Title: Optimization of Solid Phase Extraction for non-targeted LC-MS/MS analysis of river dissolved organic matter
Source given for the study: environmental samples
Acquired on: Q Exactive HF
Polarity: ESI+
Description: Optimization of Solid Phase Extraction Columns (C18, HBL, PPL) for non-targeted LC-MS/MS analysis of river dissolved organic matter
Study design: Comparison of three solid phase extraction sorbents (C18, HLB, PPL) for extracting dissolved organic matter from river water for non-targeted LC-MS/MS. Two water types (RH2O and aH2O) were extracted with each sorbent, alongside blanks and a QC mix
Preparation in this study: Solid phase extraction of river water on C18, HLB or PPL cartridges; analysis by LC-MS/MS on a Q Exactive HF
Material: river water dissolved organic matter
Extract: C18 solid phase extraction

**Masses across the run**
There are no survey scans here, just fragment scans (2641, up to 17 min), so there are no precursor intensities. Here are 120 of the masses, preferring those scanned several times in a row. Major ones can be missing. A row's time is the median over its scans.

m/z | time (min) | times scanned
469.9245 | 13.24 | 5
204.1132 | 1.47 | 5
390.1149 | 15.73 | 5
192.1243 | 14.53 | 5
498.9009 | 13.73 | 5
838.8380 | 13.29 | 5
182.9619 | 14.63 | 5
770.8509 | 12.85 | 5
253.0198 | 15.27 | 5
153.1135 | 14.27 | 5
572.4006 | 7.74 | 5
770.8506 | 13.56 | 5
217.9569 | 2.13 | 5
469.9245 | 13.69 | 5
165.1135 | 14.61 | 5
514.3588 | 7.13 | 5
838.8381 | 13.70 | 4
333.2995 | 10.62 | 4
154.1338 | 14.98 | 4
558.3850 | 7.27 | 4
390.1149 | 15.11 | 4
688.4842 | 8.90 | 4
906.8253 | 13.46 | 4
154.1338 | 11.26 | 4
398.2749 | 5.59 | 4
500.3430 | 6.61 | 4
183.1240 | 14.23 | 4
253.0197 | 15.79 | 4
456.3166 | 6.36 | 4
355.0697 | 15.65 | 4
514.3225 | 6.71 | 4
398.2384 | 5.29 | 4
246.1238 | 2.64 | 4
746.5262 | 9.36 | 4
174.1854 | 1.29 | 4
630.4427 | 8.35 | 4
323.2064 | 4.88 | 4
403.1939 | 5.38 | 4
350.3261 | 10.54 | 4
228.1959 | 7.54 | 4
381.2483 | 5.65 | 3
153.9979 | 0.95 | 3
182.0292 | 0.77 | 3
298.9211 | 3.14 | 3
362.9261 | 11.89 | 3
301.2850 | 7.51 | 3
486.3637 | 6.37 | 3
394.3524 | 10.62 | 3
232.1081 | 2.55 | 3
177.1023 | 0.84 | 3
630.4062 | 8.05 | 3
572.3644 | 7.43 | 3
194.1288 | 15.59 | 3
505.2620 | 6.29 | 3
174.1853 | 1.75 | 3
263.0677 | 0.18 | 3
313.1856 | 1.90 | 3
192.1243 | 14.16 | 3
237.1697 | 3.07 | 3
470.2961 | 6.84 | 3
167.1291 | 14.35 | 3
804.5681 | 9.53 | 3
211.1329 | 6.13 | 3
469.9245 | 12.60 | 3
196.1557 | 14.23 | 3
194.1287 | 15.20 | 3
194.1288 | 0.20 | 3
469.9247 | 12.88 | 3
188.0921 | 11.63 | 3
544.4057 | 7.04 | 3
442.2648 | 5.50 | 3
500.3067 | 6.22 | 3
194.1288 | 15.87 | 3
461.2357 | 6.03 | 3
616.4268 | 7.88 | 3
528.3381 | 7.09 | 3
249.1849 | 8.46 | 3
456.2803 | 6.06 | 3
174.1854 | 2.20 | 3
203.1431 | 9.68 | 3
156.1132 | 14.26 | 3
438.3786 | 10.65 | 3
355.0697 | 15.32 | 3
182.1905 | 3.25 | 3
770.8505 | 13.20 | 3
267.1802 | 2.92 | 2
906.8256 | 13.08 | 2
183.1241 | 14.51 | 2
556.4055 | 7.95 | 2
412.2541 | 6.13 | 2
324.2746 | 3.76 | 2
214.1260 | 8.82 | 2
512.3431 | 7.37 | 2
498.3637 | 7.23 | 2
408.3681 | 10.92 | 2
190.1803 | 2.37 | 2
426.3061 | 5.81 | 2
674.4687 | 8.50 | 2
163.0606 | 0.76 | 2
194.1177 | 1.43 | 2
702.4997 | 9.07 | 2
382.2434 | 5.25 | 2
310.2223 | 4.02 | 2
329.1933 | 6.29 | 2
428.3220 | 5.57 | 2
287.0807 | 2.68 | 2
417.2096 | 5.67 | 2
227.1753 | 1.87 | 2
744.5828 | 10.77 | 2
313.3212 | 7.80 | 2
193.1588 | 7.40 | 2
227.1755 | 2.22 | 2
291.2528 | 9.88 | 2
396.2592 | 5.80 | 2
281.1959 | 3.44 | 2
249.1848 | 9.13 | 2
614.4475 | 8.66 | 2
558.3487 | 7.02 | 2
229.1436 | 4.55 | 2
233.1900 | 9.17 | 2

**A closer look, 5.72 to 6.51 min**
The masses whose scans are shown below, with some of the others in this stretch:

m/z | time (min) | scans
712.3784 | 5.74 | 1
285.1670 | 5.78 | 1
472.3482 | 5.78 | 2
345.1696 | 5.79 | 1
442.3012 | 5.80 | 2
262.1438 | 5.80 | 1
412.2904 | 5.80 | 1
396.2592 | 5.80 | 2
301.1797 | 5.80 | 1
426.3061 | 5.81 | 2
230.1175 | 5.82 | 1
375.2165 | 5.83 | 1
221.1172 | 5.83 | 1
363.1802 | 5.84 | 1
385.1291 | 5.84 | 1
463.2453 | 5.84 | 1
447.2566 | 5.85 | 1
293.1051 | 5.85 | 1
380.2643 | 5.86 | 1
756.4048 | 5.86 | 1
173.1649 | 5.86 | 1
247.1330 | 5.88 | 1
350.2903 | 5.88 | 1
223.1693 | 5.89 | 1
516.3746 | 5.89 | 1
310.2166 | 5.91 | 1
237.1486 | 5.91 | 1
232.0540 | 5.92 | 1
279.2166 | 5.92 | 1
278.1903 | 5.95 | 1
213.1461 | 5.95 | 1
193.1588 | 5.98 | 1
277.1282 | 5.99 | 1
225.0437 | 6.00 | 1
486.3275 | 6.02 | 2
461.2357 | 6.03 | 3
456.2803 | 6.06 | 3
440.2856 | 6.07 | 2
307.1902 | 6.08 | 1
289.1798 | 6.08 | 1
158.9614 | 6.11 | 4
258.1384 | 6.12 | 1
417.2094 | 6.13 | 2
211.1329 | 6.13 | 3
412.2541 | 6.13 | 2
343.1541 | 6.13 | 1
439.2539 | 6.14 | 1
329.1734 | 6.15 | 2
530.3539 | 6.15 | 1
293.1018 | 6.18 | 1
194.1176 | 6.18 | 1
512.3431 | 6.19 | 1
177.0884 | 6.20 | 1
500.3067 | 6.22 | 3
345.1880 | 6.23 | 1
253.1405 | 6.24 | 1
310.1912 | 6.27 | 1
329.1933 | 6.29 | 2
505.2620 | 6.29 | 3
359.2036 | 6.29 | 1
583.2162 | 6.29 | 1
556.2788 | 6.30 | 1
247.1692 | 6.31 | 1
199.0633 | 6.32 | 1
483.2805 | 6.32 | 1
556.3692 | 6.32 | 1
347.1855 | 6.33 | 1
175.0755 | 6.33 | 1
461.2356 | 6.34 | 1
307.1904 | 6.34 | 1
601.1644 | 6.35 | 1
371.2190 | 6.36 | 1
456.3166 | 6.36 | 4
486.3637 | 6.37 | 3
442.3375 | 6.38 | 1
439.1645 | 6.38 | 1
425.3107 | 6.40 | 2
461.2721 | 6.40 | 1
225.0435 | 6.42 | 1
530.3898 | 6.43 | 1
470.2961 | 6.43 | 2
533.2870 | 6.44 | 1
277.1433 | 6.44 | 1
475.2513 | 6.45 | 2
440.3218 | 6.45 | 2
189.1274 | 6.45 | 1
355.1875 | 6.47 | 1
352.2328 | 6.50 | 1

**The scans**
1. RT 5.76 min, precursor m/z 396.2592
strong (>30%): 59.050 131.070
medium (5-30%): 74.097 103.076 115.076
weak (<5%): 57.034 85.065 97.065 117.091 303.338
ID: Ion C18H38NO8+, likely [M+NH4]+ of C18H34O8; structure open. Confidence 0.92.
Annotated peaks:
  59.050: C3H7O+
  103.076: C5H11O2+
  115.076: C6H11O2+
  117.091: C6H13O2+
  131.070: C6H11O3+

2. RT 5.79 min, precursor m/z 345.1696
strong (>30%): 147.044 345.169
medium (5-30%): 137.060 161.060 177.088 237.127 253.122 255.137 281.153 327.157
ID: Ion formula C20H25O5+; adduct and structure open. Confidence 1.00.
Annotated peaks:
  137.060: C8H9O2+
  147.044: C9H7O2+
  161.060: C10H9O2+
  237.127: C17H17O+
  253.122: C17H17O2+ (loss of C3H8O3)
  255.137: C17H19O2+ (loss of C3H6O3)
  281.153: C19H21O2+ (loss of CH2O2 + H2O)
  345.169: C20H25O5+ precursor

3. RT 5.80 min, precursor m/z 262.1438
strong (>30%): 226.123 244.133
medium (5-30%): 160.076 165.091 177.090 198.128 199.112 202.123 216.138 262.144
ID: Ion C15H20NO3+, likely [M+H]+ of C15H19NO3; structure open. Confidence 0.85.
Annotated peaks:
  160.076: C10H10NO+
  165.091: C10H13O2+ (loss of C5H7NO)
  177.090: C11H13O2+ (loss of C4H7NO)
  198.128: C14H16N+ (loss of CH2O2 + H2O)
  199.112: C14H15O+ (loss of CH5NO2)
  202.123: C13H16NO+ (loss of C2H4O2)
  216.138: C14H18NO+ (loss of CH2O2)
  226.123: C15H16NO+ (loss of 2 H2O)
  244.133: C15H18NO2+ (loss of H2O)
  262.144: C15H20NO3+ precursor

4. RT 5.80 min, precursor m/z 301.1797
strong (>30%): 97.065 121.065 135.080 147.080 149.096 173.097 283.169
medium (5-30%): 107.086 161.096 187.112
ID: Ion C19H25O3+, likely [M+H]+ of C19H24O3; structure open. Confidence 0.76.
Possible structures for C19H24O3 [M+H]+ (probability):
  Testolactone, CC12CCC3C(CCC4=CC(=O)C=CC43C)C1CCC(=O)O2 6%
  CC12CCC3C(CCC4=CC(=O)C=CC43C)C1CC(=O)OC2 4%
  CC12C=CC(=O)CC1=CC(O)C1C2CCC2(C)C(=O)CCC12 3%
  CC12C=CC(=O)C=C1CCC1C2C(O)CC2(C)C(=O)CCC12 3%
  none of these 84%
Annotated peaks:
  97.065: C6H9O+
  107.086: C8H11+
  121.065: C8H9O+
  135.080: C9H11O+
  147.080: C10H11O+
  149.096: C10H13O+
  161.096: C11H13O+
  173.097: C12H13O+
  187.112: C13H15O+
  283.169: C19H23O2+ (loss of H2O)

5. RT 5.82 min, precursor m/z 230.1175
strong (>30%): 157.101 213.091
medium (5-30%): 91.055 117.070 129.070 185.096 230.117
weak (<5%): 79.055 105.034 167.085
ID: Ion formula C14H16NO2+; adduct and structure open. Confidence 0.99.
Annotated peaks:
  79.055: C6H7+
  91.055: C7H7+
  117.070: C9H9+
  129.070: C10H9+
  157.101: C12H13+ (loss of C2H3NO2)
  185.096: C13H13O+ (loss of CH3NO)
  213.091: C14H13O2+ (loss of NH3)
  230.117: C14H16NO2+ precursor

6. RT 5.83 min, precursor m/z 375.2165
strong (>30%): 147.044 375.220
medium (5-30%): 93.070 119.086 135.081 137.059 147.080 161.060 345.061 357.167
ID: Small ions: 135.081 C9H11O+, 119.086 C9H11+, 93.070 C7H9+.

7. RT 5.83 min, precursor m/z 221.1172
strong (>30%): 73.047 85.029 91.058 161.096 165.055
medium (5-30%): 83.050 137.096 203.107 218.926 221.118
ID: Ion formula C13H17O3+; adduct and structure open. Confidence 1.00.
Possible structures for C13H16O3 [M+H]+ (probability):
  CC(=O)C=CC12OC1(C)C=CC(=O)C2(C)C 18%
  none of these 82%
Annotated peaks:
  83.050: C5H7O+
  85.029: C4H5O2+
  137.096: C9H13O+ (loss of C4H4O2)
  161.096: C11H13O+ (loss of C2H4O2)
  165.055: C9H9O3+ (loss of C4H8)
  203.107: C13H15O2+ (loss of H2O)
  221.118: C13H17O3+ precursor

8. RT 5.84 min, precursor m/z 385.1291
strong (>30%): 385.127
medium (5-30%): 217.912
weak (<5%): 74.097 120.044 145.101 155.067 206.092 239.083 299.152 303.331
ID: Small ions: 145.101 C11H13+, 74.097 C4H12N+.

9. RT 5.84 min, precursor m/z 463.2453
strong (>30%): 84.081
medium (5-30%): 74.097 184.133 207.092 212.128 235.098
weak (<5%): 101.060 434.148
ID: Ion C25H31N6O3+, likely [M+H]+ of C25H30N6O3; structure open. Confidence 0.80.
Annotated peaks:
  74.097: C4H12N+
  84.081: C5H10N+
  184.133: C10H18NO2+
  207.092: C14H11N2+
  212.128: C11H18NO3+
  235.098: C14H11N4+

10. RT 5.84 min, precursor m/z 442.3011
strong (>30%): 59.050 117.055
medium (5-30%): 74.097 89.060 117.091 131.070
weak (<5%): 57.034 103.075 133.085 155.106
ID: Ion C20H44NO9+, likely [M+NH4]+ of C20H40O9; structure open. Confidence 0.96.
Annotated peaks:
  59.050: C3H7O+
  89.060: C4H9O2+
  103.075: C5H11O2+
  117.055: C5H9O3+
  117.091: C6H13O2+
  131.070: C6H11O3+

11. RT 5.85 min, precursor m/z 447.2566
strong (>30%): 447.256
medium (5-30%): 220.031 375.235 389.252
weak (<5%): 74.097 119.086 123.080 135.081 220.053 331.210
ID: Appears at about the same time as scan 10, and together they fit one molecule, C20H40O9, as [M+NH4]+ there and [M+Na]+ here. The ion is then C20H40NaO9+.
Annotated peaks:
  119.086: C9H11+
  123.080: C8H11O+
  135.081: C9H11O+
  331.210: C15H32NaO6+
  375.235: C17H36NaO7+ (loss of C3H4O2)
  389.252: C18H38NaO7+ (loss of C2H2O2)
  447.256: C20H40NaO9+ precursor

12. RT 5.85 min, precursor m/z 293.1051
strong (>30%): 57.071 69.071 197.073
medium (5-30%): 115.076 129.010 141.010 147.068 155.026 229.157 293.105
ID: [M+H]+ of C15H17ClN2O2: Climbazole, CC(C)(C)C(=O)C(Oc1ccc(Cl)cc1)n1ccnc1. Confidence 0.96. Class: Phenol ethers.
Possible structures for C15H17ClN2O2 [M+H]+ (probability):
  Climbazole, CC(C)(C)C(=O)C(Oc1ccc(Cl)cc1)n1ccnc1 96%
  none of these 4%
Annotated peaks:
  57.071: C4H9+ from *C(C)(C)C
  69.071: C5H9+
  115.076: C6H11O2+
  129.010: C6H6ClO+ from *Oc1ccc(Cl)cc1
  141.010: C7H6ClO+
  147.068: C6H12ClN2+
  155.026: C8H8ClO+
  197.073: C11H14ClO+ (loss of C4H4N2O)
  293.105: C15H18ClN2O2+ precursor

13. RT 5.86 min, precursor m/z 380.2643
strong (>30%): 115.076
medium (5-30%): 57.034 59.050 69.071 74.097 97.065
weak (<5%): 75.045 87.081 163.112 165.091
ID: Ion C18H38NO7+, likely [M+NH4]+ of C18H34O7; structure open. Confidence 0.97. Class: Organooxygen compounds.
Annotated peaks:
  57.034: C3H5O+
  59.050: C3H7O+
  69.071: C5H9+
  97.065: C6H9O+
  115.076: C6H11O2+

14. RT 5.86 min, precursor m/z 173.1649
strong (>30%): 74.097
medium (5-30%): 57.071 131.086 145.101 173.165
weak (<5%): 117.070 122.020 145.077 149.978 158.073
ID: Ion C9H21N2O+, likely [M+H]+ of C9H20N2O; structure open. Confidence 0.98.
Possible structures for C9H20N2O [M+H]+ (probability):
  N,N'-Dibutylurea, CCCCNC(=O)NCCCC 27%
  none of these 73%
Annotated peaks:
  57.071: C4H9+
  74.097: C4H12N+ (loss of C5H9NO)
  173.165: C9H21N2O+ precursor

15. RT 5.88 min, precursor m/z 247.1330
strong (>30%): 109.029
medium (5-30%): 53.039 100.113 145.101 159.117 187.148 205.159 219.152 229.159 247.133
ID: Ion formula C15H19O3+; adduct and structure open. Confidence 1.00.
Annotated peaks:
  53.039: C4H5+
  109.029: C6H5O2+
  145.101: C11H13+
  159.117: C12H15+ (loss of C3H4O3)
  247.133: C15H19O3+ precursor

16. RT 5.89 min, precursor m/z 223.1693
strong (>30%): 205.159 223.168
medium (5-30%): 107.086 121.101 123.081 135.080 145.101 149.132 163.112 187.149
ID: Ion formula C14H23O2+; adduct and structure open. May be an in-source fragment. Confidence 1.00.
Annotated peaks:
  107.086: C8H11+
  121.101: C9H13+
  123.081: C8H11O+
  135.080: C9H11O+ (loss of C5H12O)
  145.101: C11H13+
  149.132: C11H17+ (loss of C3H6O2)
  163.112: C11H15O+ (loss of C3H8O)
  187.149: C14H19+ (loss of 2 H2O)
  205.159: C14H21O+ (loss of H2O)
  223.168: C14H23O2+ precursor

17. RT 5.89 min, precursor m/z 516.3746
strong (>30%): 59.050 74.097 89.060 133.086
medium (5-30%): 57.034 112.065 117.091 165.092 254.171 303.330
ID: Ion formula C24H54NO10+; adduct and structure open. Confidence 0.95. Class: Organooxygen compounds.
Annotated peaks:
  57.034: C3H5O+
  59.050: C3H7O+
  89.060: C4H9O2+
  117.091: C6H13O2+
  133.086: C6H13O3+
  165.092: C10H13O2+

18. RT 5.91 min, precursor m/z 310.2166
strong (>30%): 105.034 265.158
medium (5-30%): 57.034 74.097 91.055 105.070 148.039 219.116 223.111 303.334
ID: Ion formula C21H28NO+; adduct and structure open. Confidence 1.00. Class: Benzene and substituted derivatives.
Annotated peaks:
  57.034: C3H5O+
  74.097: C4H12N+
  91.055: C7H7+
  105.034: C7H5O+
  105.070: C8H9+
  223.111: C16H15O+ (loss of C5H13N)
  265.158: C19H21O+ (loss of C2H7N)

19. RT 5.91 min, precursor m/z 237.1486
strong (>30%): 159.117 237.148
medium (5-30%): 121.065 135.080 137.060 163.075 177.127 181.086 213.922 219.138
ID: Ion formula C14H21O3+; adduct and structure open. Confidence 0.99.
Annotated peaks:
  121.065: C8H9O+
  135.080: C9H11O+
  137.060: C8H9O2+
  159.117: C12H15+ (loss of C2H6O3)
  163.075: C10H11O2+ (loss of C4H10O)
  177.127: C12H17O+ (loss of C2H4O2)
  181.086: C10H13O3+ (loss of C4H8)
  219.138: C14H19O2+ (loss of H2O)
  237.148: C14H21O3+ precursor

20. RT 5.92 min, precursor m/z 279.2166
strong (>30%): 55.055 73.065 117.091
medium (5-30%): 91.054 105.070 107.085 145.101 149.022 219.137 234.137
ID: Ion formula C14H31O5+; adduct and structure open. Confidence 0.94.
Annotated peaks:
  55.055: C4H7+
  73.065: C4H9O+
  91.054: C7H7+
  105.070: C8H9+
  107.085: C8H11+
  117.091: C6H13O2+
  145.101: C11H13+

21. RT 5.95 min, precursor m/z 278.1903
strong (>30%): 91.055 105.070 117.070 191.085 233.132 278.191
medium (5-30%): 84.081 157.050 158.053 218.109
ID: Ion formula C20H24N+; adduct and structure open. Confidence 1.00. Class: Dibenzocycloheptenes.
Annotated peaks:
  84.081: C5H10N+
  91.055: C7H7+
  105.070: C8H9+
  117.070: C9H9+
  191.085: C15H11+ (loss of C5H13N)
  218.109: C17H14+•
  233.132: C18H17+ (loss of C2H7N)
  278.191: C20H24N+ precursor

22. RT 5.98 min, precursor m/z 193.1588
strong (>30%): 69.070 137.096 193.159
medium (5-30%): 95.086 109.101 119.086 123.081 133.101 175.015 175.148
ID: Tentatively Ionone, CC(=O)C=CC1C(C)=CCCC1(C)C (C13H20O, [M+H]+). Confidence 0.53.
Possible structures for C13H20O [M+H]+ (probability):
  Ionone, CC(=O)C=CC1C(C)=CCCC1(C)C 53%
  Cycloionone, CC1=CC=C2C(C)(C)CCCC2(C)O1 6%
  none of these 41%
Annotated peaks:
  69.070: C5H9+
  95.086: C7H11+ (loss of C6H10O)
  109.101: C8H13+ (loss of C5H8O)
  119.086: C9H11+ (loss of C4H10O)
  123.081: C8H11O+ (loss of C5H10)
  133.101: C10H13+ (loss of C3H8O)
  137.096: C9H13O+ (loss of C4H8)
  175.148: C13H19+ (loss of H2O)
  193.159: C13H21O+ precursor

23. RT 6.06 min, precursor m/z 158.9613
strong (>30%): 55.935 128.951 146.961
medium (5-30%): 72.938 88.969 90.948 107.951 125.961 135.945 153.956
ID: Reads as salt cluster ion. Confidence 0.80.

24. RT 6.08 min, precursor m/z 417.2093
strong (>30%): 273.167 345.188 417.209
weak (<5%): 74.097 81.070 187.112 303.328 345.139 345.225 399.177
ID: Ion C18H34NaO9+, likely [M+Na]+ of C18H34O9; structure open. Confidence 0.76.
Possible structures for C18H34O9 [M+Na]+ (probability):
  C=CCOCCOCCOCCOCCOCCOCCOCCC(=O)O 9%
  CCCCOCCOCCOCCOCCOCCC(=O)OCCC(=O)O (in silico) 4%
  none of these 87%
Annotated peaks:
  273.167: C12H26NaO5+
  345.188: C15H30NaO7+ (loss of C3H4O2)
  417.209: C18H34NaO9+ precursor

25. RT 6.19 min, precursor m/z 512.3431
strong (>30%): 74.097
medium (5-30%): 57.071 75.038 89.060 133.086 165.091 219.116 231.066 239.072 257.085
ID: Ion formula C24H50NO10+; adduct and structure open. This ion alone may not settle the call. Confidence 0.92.
Annotated peaks:
  57.071: C4H9+
  74.097: C4H12N+
  89.060: C4H9O2+
  133.086: C6H13O3+
  165.091: C10H13O2+
  231.066: C13H11O4+

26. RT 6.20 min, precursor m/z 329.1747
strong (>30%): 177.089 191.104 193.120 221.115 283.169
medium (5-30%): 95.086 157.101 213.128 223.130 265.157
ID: Ion formula C20H25O4+; adduct and structure open.

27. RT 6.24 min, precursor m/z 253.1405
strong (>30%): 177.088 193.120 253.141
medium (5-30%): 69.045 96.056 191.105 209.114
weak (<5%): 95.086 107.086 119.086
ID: Ranked ion formulas (unconfirmed): C10H17N6O2+ 0.22. Precursor loses C2H4O2 to 193.120. Small ions: 96.056 C4H6N3+.

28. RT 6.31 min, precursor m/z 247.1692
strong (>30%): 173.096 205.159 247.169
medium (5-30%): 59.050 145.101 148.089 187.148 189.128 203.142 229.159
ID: Ion formula C16H23O2+; adduct and structure open. Confidence 1.00.
Annotated peaks:
  59.050: C3H7O+
  145.101: C11H13+
  148.089: C10H12O+•
  173.096: C12H13O+ (loss of C4H10O)
  187.148: C14H19+ (loss of C2H4O2)
  189.128: C13H17O+ (loss of C3H6O)
  203.142: C14H19O+ (loss of C2H4O)
  205.159: C14H21O+ (loss of C2H2O)
  229.159: C16H21O+ (loss of H2O)
  247.169: C16H23O2+ precursor

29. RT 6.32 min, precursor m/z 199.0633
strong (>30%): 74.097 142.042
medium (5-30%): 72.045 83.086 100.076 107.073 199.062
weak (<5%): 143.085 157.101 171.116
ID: Ion C9H12ClN2O+, likely [M+H]+ of C9H11ClN2O; structure open. Confidence 0.96.
Possible structures for C9H11ClN2O [M+H]+ (probability):
  3-(3-chloro-4-methylphenyl)-1-methylurea, CNC(=O)Nc1ccc(C)c(Cl)c1 10%
  none of these 90%
Annotated peaks:
  72.045: C3H6NO+
  83.086: C6H11+
  100.076: C5H10NO+ (loss of C4H2ClN)
  107.073: C7H9N+•
  142.042: C7H9ClN+ (loss of C2H3NO)
  199.062: C9H12ClN2O+ precursor

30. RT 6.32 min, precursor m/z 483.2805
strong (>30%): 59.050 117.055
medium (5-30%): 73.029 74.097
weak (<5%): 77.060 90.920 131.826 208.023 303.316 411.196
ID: Ion formula C22H43O11+; adduct and structure open. This ion alone may not settle the call. Confidence 0.91.
Annotated peaks:
  59.050: C3H7O+
  73.029: C3H5O2+
  117.055: C5H9O3+

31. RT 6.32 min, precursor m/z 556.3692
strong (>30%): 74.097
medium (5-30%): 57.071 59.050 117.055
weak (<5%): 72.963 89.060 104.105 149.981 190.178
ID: Tentative composition C26H54NO11+. This ion alone may not settle the call. Confidence 0.77.
Annotated peaks:
  57.071: C4H9+
  59.050: C3H7O+
  74.097: C4H12N+
  117.055: C5H9O3+

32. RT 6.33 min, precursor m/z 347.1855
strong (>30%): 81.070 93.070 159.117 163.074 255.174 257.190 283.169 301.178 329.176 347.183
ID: Ion formula C20H27O5+; adduct and structure open. Confidence 1.00.
Annotated peaks:
  81.070: C6H9+
  93.070: C7H9+
  159.117: C12H15+
  255.174: C18H23O+ (loss of C2H4O4)
  257.190: C18H25O+ (loss of C2H2O4)
  283.169: C19H23O2+ (loss of CH2O2 + H2O)
  329.176: C20H25O4+ (loss of H2O)
  347.183: C20H27O5+ precursor

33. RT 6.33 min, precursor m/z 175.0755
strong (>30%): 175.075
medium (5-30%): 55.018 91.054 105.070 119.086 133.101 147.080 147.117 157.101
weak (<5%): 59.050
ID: Ion formula C11H11O2+; adduct and structure open. Confidence 0.99.
Annotated peaks:
  55.018: C3H3O+
  59.050: C3H7O+
  91.054: C7H7+ (loss of C4H4O2)
  105.070: C8H9+ (loss of C3H2O2)
  119.086: C9H11+ (loss of C2O2)
  147.080: C10H11O+ (loss of CO)
  175.075: C11H11O2+ precursor

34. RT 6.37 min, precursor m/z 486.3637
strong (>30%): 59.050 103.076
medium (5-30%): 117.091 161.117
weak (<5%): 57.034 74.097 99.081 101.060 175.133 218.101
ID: Ion C23H52NO9+, likely [M+NH4]+ of C23H48O9; structure open. Confidence 0.97. Class: Organooxygen compounds.
Possible structures for C23H48O9 [M+NH4]+ (probability):
  CC(O)COC(C)COC(C)COC(C)COC(C)COC(C)COC(C)COCCO (in silico) 9%
  CC(CO)OCC(C)OCC(C)OCC(C)OCC(C)OCC(C)OCC(C)OCCO (in silico) 3%
  none of these 88%
Annotated peaks:
  59.050: C3H7O+
  103.076: C5H11O2+
  117.091: C6H13O2+
  161.117: C8H17O3+

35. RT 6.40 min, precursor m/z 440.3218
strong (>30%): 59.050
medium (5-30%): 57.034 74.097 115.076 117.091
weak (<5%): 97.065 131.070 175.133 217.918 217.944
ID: Tentative composition C21H46NO8+. Confidence 0.61.
Annotated peaks:
  57.034: C3H5O+
  59.050: C3H7O+
  115.076: C6H11O2+
  117.091: C6H13O2+

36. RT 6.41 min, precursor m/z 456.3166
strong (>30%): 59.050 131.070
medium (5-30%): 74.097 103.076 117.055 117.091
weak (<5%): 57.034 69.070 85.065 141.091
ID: Ion C21H46NO9+, likely [M+NH4]+ of C21H42O9; structure open. Confidence 0.97.
Possible structures for C21H42O9 [M+NH4]+ (probability):
  CC(O)COC(C)COC(C)COC(C)COC(C)COC(C)COC(C)C(=O)O (in silico) 6%
  CC(O)COC(C)COC(C)COC(C)COC(C)COC(C)COCCC(=O)O 4%
  none of these 90%
Annotated peaks:
  59.050: C3H7O+
  103.076: C5H11O2+
  117.055: C5H9O3+
  117.091: C6H13O2+
  131.070: C6H11O3+

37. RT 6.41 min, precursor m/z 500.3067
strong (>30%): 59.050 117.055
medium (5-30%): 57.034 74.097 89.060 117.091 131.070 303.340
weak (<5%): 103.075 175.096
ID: Ion C22H46NO11+, likely [M+NH4]+ of C22H42O11; structure open. Confidence 0.95.
Annotated peaks:
  57.034: C3H5O+
  59.050: C3H7O+
  89.060: C4H9O2+
  103.075: C5H11O2+
  117.055: C5H9O3+
  117.091: C6H13O2+
  131.070: C6H11O3+
  175.096: C8H15O4+

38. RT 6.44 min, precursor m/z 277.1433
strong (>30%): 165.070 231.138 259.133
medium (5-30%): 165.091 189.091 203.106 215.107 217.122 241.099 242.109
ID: Ion formula C16H21O4+; adduct and structure open. Confidence 1.00.
Possible structures for C16H20O4 [M+H]+ (probability):
  CC1=C(C)C(=O)C(CCC2(C)CCC(=O)O2)=C(C)C1=O 9%
  CC(=CCC1=C(C)C(=O)C(C)=C(C)C1=O)CCC(=O)O 5%
  CC1=C2CC3(C)C(=CC(O)C(O)C3C)C(C)=C2OC1=O 4%
  none of these 82%
Annotated peaks:
  165.070: C13H9+
  165.091: C10H13O2+
  189.091: C12H13O2+ (loss of C4H8O2)
  203.106: C13H15O2+ (loss of C3H6O2)
  215.107: C14H15O2+ (loss of C2H6O2)
  217.122: C14H17O2+ (loss of C2H4O2)
  231.138: C15H19O2+ (loss of CH2O2)
  259.133: C16H19O3+ (loss of H2O)

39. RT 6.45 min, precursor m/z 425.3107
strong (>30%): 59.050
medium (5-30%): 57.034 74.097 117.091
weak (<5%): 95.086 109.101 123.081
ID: [M+H]+ of C21H44O8: PPG (7), CC(O)COC(C)COC(C)COC(C)COC(C)COC(C)COC(C)CO. Confidence 0.96. Class: Organooxygen compounds.
Possible structures for C21H44O8 [M+H]+ (probability):
  PPG (7), CC(O)COC(C)COC(C)COC(C)COC(C)COC(C)COC(C)CO 96%
  none of these 4%
Annotated peaks:
  57.034: C3H5O+
  59.050: C3H7O+
  117.091: C6H13O2+

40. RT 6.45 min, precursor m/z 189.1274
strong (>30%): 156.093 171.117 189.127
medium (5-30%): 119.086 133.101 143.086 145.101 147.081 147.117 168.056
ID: Ion formula C13H17O+; adduct and structure open. Confidence 1.00.
Annotated peaks:
  119.086: C9H11+ (loss of C4H6O)
  133.101: C10H13+ (loss of C3H4O)
  143.086: C11H11+ (loss of C2H6O)
  145.101: C11H13+ (loss of C2H4O)
  147.081: C10H11O+ (loss of C3H6)
  147.117: C11H15+ (loss of C2H2O)
  156.093: C12H12+•
  171.117: C13H15+ (loss of H2O)
  189.127: C13H17O+ precursor

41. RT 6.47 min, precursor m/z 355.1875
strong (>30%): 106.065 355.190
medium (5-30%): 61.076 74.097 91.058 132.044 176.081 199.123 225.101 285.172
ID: Ion formula C20H28NaO4+; adduct and structure open. This ion alone may not settle the call. Some main peaks are unassigned, so the spectrum may be mixed.

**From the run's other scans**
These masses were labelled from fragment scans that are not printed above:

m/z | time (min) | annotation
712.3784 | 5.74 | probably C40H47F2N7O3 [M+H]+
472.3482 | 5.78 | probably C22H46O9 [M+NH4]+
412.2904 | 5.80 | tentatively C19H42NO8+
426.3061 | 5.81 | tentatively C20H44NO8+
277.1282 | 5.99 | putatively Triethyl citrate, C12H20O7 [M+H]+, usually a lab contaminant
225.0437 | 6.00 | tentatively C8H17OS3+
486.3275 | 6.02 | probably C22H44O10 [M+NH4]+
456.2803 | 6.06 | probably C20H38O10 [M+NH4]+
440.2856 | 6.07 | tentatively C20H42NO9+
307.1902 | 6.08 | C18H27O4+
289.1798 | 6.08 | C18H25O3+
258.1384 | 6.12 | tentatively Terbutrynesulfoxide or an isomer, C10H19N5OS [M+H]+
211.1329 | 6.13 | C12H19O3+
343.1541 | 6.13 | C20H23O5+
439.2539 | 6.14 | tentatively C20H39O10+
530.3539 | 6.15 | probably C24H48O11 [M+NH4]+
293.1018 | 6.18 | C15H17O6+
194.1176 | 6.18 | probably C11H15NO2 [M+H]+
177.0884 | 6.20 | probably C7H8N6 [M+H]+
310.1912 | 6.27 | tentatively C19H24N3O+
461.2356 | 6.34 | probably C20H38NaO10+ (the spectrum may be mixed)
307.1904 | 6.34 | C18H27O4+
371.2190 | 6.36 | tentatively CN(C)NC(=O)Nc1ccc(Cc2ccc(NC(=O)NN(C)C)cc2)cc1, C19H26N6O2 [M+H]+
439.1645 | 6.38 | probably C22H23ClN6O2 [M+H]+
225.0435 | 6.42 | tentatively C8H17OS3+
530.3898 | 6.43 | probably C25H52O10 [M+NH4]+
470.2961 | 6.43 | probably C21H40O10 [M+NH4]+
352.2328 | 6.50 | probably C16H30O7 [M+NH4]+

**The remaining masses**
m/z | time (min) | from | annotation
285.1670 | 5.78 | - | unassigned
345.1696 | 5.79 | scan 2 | C20H25O5+
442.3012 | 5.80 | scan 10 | probably C20H40O9 [M+NH4]+
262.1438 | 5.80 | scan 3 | probably C15H19NO3 [M+H]+
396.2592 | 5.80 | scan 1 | probably C18H34O8 [M+NH4]+
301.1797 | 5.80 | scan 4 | probably C19H24O3 [M+H]+
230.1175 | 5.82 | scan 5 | C14H16NO2+
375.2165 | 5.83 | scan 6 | unassigned
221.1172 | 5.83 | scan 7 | C13H17O3+
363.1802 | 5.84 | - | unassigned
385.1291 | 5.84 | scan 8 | unassigned
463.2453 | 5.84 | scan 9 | probably C25H30N6O3 [M+H]+
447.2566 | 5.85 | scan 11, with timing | probably [M+Na]+ of the molecule that gives 442.3012 (C20H40O9)
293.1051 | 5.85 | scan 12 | Climbazole, C15H17ClN2O2 [M+H]+
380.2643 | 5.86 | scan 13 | probably C18H34O7 [M+NH4]+
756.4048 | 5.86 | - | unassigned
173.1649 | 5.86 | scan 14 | probably C9H20N2O [M+H]+
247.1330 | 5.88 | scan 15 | C15H19O3+
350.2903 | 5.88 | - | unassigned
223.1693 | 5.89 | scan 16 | C14H23O2+
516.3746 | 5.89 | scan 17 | C24H54NO10+
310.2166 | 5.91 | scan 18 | C21H28NO+
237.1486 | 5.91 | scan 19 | C14H21O3+
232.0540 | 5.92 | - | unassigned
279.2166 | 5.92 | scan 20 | C14H31O5+
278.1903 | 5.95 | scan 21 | C20H24N+
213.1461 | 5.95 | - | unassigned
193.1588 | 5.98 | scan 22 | tentatively Ionone, C13H20O [M+H]+
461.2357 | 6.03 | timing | probably [M+Na]+ of the molecule that gives 456.2803 (C20H38O10)
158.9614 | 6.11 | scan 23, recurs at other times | probably a salt cluster ion (perhaps background, or a peak's tail)
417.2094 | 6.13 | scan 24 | probably C18H34O9 [M+Na]+
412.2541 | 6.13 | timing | probably [M+NH4]+ of the molecule that gives 417.2094 (C18H34O9)
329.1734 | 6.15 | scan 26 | probably C20H25O4+
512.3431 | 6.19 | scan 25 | probably C24H50NO10+
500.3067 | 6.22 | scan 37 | probably C22H42O11 [M+NH4]+
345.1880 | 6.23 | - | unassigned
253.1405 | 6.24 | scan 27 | unassigned
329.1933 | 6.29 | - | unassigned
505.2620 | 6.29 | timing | probably [M+Na]+ of the molecule that gives 500.3067 (C22H42O11)
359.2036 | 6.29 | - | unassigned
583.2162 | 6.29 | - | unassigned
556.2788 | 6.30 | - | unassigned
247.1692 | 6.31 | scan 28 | C16H23O2+
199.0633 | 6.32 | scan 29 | probably C9H11ClN2O [M+H]+
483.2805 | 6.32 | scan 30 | probably C22H43O11+
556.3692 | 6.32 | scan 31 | tentatively C26H54NO11+
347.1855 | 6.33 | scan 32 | C20H27O5+
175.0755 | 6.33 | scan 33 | C11H11O2+
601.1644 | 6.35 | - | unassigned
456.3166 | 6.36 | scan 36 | probably C21H42O9 [M+NH4]+
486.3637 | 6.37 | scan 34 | probably C23H48O9 [M+NH4]+
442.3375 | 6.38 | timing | probably [M+NH4]+ of the molecule that gives 425.3107 (PPG (7)), usually a lab contaminant
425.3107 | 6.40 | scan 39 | PPG (7), C21H44O8 [M+H]+, usually a lab contaminant
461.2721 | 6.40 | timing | probably [M+Na]+ of the molecule that gives 456.3166 (C21H42O9)
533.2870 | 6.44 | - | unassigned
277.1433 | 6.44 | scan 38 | C16H21O4+
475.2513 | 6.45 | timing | probably [M+Na]+ of the molecule that gives 470.2961 (C21H40O10)
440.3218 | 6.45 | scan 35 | tentatively C21H46NO8+
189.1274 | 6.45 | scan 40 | C13H17O+
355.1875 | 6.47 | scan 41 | probably C20H28NaO4+ (the spectrum may be mixed)

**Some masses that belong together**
- At 5.80 min, 2 masses probably come from one molecule, C20H40O9: 442.3012 [M+NH4]+ and 447.2566 [M+Na]+.
- At 6.06 min, 2 masses probably come from one molecule, C20H38O10: 456.2803 [M+NH4]+ and 461.2357 [M+Na]+.
- At 6.13 min, 2 masses probably come from one molecule, C18H34O9: 417.2094 [M+Na]+ and 412.2541 [M+NH4]+.
- At 6.22 min, 2 masses probably come from one molecule, C22H42O11: 500.3067 [M+NH4]+ and 505.2620 [M+Na]+.
- At 6.36 min, 2 masses probably come from one molecule, C21H42O9: 456.3166 [M+NH4]+ and 461.2721 [M+Na]+.
- At 6.40 min, 2 masses probably come from one molecule, PPG (7) (C21H44O8), usually a lab contaminant: 425.3107 [M+H]+ and 442.3375 [M+NH4]+.
- At 6.43 min, 2 masses probably come from one molecule, C21H40O10: 470.2961 [M+NH4]+ and 475.2513 [M+Na]+.